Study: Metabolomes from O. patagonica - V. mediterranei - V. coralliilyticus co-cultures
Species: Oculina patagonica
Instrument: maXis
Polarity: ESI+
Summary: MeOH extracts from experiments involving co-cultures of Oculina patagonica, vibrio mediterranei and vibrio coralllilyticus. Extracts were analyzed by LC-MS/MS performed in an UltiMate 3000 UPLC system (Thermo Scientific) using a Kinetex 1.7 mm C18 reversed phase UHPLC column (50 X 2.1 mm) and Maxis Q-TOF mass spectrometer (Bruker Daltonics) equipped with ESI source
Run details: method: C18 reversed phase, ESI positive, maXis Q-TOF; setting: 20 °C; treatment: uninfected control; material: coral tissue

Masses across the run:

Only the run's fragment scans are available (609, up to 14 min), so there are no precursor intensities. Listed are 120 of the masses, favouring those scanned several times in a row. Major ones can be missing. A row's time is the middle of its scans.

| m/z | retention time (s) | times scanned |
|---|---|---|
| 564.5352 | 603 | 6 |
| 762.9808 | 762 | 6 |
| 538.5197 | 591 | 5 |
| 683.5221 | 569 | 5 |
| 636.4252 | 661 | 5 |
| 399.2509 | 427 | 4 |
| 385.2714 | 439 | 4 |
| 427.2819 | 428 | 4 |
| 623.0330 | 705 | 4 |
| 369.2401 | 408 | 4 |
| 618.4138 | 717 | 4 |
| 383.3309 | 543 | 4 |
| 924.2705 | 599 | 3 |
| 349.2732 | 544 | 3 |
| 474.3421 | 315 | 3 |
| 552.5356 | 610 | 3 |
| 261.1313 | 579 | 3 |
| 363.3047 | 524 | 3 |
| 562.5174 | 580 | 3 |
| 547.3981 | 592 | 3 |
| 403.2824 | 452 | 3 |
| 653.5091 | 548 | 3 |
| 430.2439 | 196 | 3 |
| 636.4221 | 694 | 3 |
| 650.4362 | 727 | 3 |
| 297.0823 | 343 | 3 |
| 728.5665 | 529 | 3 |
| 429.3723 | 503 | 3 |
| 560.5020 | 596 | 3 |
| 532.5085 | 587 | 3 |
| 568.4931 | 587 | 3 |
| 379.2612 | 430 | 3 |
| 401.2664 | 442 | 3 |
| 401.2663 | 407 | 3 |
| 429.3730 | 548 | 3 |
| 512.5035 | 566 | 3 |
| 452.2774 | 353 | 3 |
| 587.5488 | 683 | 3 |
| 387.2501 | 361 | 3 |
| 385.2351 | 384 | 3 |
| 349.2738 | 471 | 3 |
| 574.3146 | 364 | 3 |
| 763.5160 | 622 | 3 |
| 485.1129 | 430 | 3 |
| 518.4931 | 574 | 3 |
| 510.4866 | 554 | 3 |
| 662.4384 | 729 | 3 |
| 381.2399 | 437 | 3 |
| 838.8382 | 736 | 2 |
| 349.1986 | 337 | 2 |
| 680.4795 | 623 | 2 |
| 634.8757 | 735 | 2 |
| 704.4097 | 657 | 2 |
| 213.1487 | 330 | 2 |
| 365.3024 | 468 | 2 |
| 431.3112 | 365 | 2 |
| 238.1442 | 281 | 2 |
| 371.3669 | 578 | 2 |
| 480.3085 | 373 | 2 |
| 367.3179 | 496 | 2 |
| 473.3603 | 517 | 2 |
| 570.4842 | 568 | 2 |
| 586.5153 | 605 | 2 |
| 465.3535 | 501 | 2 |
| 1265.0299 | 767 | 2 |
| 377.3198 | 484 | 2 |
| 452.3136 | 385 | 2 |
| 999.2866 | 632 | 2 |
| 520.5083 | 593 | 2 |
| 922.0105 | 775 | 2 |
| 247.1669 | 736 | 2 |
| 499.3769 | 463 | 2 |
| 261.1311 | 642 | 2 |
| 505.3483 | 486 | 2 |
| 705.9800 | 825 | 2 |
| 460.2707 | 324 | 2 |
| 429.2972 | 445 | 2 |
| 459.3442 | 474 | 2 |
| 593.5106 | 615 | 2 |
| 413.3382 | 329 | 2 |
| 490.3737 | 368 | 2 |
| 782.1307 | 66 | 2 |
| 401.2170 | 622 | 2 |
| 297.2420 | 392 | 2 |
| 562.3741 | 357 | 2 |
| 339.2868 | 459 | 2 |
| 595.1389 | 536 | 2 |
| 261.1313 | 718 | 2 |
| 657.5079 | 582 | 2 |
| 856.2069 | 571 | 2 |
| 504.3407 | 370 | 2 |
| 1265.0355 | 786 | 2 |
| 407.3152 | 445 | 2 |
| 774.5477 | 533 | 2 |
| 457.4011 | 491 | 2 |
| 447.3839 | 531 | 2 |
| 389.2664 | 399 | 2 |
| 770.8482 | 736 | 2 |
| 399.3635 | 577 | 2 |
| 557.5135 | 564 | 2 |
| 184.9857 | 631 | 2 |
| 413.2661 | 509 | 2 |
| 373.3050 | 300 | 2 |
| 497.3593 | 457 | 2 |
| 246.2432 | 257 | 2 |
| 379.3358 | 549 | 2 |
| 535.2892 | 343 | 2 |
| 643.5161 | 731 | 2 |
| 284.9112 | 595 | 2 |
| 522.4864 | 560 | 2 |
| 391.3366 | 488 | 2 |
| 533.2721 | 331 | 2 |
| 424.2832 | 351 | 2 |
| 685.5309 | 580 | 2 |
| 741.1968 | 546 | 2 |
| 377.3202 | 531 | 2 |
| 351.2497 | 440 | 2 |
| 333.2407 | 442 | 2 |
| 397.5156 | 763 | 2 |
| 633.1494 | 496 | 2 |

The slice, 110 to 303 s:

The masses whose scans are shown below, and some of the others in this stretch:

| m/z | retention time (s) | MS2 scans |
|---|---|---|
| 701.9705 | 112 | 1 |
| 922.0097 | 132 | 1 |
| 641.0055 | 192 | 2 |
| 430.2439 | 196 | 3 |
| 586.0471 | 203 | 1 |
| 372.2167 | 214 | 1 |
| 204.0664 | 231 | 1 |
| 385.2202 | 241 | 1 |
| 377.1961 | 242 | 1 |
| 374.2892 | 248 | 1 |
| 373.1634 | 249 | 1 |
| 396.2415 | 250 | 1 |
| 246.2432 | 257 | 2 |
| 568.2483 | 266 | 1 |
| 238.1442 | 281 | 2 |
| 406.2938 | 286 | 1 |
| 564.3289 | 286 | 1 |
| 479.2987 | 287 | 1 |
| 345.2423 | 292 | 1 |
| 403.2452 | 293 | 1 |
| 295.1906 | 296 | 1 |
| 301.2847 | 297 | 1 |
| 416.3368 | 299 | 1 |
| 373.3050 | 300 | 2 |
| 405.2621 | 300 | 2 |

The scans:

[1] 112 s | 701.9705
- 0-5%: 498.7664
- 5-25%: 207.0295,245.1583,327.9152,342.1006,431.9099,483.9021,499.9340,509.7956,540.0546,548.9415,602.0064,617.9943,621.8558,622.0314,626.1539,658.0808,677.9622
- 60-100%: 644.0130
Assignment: Formula only (level 4): C20H23BrFNO18, [M+K]+.
Peaks:
- 644.0130 = C20H23BrNO18+
- 617.9943 = C18H21BrNO18+
- 548.9415 = C17H16BrFKO12+

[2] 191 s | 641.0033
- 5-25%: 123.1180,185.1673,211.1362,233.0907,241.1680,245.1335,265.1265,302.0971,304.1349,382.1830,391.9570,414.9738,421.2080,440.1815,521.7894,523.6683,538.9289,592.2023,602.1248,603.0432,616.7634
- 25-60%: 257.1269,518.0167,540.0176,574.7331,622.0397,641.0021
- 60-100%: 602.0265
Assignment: Fragments with one fitting formula: 123.1180 C9H15+.

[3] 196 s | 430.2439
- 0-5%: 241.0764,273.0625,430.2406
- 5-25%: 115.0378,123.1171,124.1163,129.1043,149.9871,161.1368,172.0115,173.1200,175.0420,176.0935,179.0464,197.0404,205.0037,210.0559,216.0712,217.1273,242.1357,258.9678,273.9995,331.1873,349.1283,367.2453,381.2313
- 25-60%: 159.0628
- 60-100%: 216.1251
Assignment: The ion is C21H36NO8+. This scan alone may not settle the call.

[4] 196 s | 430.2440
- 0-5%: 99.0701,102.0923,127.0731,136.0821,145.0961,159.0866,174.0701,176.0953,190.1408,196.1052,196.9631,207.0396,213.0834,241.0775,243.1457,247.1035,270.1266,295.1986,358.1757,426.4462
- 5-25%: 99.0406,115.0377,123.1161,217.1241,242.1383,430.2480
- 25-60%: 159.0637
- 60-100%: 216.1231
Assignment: Likely COC(=O)CCC(=O)OCCN1C(C)(C)CC(OC(=O)CCC(=O)OC)CC1(C)C (C21H35NO8, [M+H]+).
Peaks:
- 430.2480 = C21H36NO8+ precursor
- 242.1383 = C12H20NO4+
- 216.1231 = C10H18NO4+
- 123.1161 = C9H15+
- 115.0377 = C5H7O3+ from *C(=O)CCC(=O)OC
- 102.0923 = C5H12NO+
Structure candidates for C21H35NO8 [M+H]+, most likely first:
- COC(=O)CCC(=O)OCCN1C(C)(C)CC(OC(=O)CCC(=O)OC)CC1(C)C, p=75%
- none of these, p=25%

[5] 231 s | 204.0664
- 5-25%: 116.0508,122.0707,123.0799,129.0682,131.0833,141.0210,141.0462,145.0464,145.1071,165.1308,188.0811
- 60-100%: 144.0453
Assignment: Mass differences fit C2H4O2 to 144.0453. Tentative formulas, best first: C11H10NO3+ 0.76. Under C11H10NO3+: peaks explained: 144.0453 C9H6NO+, 116.0508 C8H6N+.

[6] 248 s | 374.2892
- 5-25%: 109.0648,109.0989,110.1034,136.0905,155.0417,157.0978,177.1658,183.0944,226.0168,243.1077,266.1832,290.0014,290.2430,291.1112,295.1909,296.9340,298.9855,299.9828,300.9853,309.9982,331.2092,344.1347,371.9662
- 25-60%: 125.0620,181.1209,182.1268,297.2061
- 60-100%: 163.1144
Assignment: Tentative composition C20H40NO5+. Some main peaks are unassigned, so the spectrum may be mixed.

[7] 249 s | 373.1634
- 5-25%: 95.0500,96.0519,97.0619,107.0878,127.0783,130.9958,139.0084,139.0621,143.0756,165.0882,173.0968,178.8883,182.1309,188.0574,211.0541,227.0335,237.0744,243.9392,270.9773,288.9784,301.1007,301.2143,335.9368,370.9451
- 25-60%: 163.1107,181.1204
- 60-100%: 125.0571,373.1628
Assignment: Tentative composition C19H26NaO6+. This scan alone may not settle the call.
Peaks:
- 373.1628 = C19H26NaO6+ precursor
- 227.0335 = C11H8NaO4+
- 181.1204 = C9H18NaO2+
- 173.0968 = C12H13O+
- 165.0882 = C8H14NaO2+
- 130.9958 = C2H4NaO5+
- 125.0571 = C5H10NaO2+
- 97.0619 = C4H10NaO+
- 95.0500 = C6H7O+

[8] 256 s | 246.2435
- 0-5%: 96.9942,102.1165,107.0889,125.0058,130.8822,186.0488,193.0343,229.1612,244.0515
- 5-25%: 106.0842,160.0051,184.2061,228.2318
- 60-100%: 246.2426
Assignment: Likely formula C14H31NO2 ([M+H]+, ion C14H32NO2+).

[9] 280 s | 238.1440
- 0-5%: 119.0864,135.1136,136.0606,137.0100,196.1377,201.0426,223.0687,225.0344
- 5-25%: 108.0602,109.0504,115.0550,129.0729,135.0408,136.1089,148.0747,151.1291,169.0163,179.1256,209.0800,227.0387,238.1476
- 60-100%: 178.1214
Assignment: Likely formula C13H19NO3 ([M+H]+, ion C13H20NO3+). This scan alone may not settle the call.
Peaks:
- 178.1214 = C11H16NO+
- 148.0747 = C9H10NO+
- 115.0550 = C9H7+

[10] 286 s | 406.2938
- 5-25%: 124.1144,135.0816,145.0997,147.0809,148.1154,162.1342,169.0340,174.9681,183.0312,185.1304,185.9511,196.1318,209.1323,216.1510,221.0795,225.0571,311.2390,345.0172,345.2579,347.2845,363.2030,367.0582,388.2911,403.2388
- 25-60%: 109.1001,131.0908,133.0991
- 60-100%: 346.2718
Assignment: Tentative composition C24H40NO4+. Some main peaks are unassigned, so the spectrum may be mixed.

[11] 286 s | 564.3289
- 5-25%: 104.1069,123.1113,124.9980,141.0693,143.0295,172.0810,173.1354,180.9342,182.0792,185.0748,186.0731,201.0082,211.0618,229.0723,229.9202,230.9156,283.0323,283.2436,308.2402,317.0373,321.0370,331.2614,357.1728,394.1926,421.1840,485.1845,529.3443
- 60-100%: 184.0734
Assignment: Tentative composition C27H51NO9P+.

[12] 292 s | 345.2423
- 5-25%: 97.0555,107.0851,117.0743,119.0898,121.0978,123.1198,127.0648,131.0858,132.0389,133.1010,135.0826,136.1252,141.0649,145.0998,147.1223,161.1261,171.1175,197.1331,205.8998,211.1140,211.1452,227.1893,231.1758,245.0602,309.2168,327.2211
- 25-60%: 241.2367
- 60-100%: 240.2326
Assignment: Tentative composition C22H33O3+. Some main peaks are unassigned, so the spectrum may be mixed.

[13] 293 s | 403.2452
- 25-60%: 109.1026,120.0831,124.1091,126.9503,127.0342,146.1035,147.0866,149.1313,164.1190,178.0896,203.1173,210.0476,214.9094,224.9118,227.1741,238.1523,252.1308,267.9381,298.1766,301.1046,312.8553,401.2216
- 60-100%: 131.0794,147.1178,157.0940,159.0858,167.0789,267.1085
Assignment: Fragments with one fitting formula: 147.1178 C11H15+, 109.1026 C8H13+.

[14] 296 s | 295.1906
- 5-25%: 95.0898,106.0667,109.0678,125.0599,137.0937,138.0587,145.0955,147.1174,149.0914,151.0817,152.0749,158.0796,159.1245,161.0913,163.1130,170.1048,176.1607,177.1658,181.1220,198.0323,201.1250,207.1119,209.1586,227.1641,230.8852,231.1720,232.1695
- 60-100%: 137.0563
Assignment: Likely formula C17H26O4 ([M+H]+, ion C17H27O4+). Some main peaks are unassigned, so the spectrum may be mixed.

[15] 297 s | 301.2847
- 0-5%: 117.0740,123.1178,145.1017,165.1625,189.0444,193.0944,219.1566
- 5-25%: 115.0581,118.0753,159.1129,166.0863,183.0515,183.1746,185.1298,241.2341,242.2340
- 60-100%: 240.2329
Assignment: Tentatively lauramidopropyl dimethylamine oxide, CCCCCCCCCCCC(=O)NCCC[N+](C)(C)[O-] or a related isomer (C17H36N2O2, [M+H]+).
Peaks:
- 240.2329 = C15H30NO+
- 183.1746 = C12H23O+
- 165.1625 = C12H21+
- 159.1129 = C7H15N2O2+

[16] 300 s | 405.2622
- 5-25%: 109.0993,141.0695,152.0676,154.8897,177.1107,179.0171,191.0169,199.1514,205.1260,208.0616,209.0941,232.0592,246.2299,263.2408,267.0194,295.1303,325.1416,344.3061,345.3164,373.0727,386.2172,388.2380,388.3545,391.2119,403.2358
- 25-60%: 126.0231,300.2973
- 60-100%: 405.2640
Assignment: Tentative composition C22H38NaO5+. Another ion of the same compound would help confirm this. Some main peaks are unassigned, so the spectrum may be mixed.

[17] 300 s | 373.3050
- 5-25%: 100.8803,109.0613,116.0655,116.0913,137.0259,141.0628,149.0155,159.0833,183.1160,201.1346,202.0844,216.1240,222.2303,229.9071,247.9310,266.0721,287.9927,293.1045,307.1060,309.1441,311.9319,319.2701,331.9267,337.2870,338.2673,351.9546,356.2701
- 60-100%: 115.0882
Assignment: Mass differences fit H2O + NH3 to 338.2673.

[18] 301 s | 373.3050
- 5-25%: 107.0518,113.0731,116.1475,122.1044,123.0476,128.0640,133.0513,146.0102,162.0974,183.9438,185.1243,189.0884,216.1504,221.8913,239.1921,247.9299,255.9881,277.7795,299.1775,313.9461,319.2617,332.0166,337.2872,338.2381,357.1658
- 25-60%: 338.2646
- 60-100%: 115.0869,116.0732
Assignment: Tentative composition C20H41N2O4+. Some main peaks are unassigned, so the spectrum may be mixed.

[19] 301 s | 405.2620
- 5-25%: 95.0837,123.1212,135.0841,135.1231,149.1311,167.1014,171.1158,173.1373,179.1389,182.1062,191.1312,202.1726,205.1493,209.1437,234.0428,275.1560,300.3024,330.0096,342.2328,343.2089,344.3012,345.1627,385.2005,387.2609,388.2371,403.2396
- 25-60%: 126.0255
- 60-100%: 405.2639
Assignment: Tentative composition C22H38NaO5+. Another ion of the same compound would help confirm this.

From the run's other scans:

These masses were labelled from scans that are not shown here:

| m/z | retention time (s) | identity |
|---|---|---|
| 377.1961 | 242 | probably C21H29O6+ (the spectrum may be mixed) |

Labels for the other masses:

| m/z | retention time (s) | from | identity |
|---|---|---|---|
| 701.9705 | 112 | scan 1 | probably C20H23BrFNO18 [M+K]+ |
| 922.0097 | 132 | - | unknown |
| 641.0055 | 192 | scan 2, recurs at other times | unknown (perhaps background, or a peak's tail) |
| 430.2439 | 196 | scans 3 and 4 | likely COC(=O)CCC(=O)OCCN1C(C)(C)CC(OC(=O)CCC(=O)OC)CC1(C)C, C21H35NO8 [M+H]+, usually a lab contaminant |
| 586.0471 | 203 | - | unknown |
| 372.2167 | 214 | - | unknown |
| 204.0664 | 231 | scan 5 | unknown |
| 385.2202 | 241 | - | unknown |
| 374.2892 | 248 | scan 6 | tentatively C20H40NO5+ (the spectrum may be mixed) |
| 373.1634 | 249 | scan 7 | tentatively C19H26NaO6+ |
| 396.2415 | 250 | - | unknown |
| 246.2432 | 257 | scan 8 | probably C14H31NO2 [M+H]+ |
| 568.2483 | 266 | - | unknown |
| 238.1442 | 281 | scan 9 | probably C13H19NO3 [M+H]+ |
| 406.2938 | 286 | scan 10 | tentatively C24H40NO4+ (the spectrum may be mixed) |
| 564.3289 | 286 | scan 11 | tentatively C27H51NO9P+ |
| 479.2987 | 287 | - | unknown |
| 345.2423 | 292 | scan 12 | tentatively C22H33O3+ (the spectrum may be mixed) |
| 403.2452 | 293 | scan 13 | unknown |
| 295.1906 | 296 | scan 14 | probably C17H26O4 [M+H]+ (the spectrum may be mixed) |
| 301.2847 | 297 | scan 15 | tentatively lauramidopropyl dimethylamine oxide or an isomer, C17H36N2O2 [M+H]+, usually a lab contaminant |
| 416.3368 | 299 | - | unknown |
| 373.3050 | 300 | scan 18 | tentatively C20H41N2O4+ (the spectrum may be mixed) |
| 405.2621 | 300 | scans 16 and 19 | tentatively C22H38NaO5+ (the spectrum may be mixed) |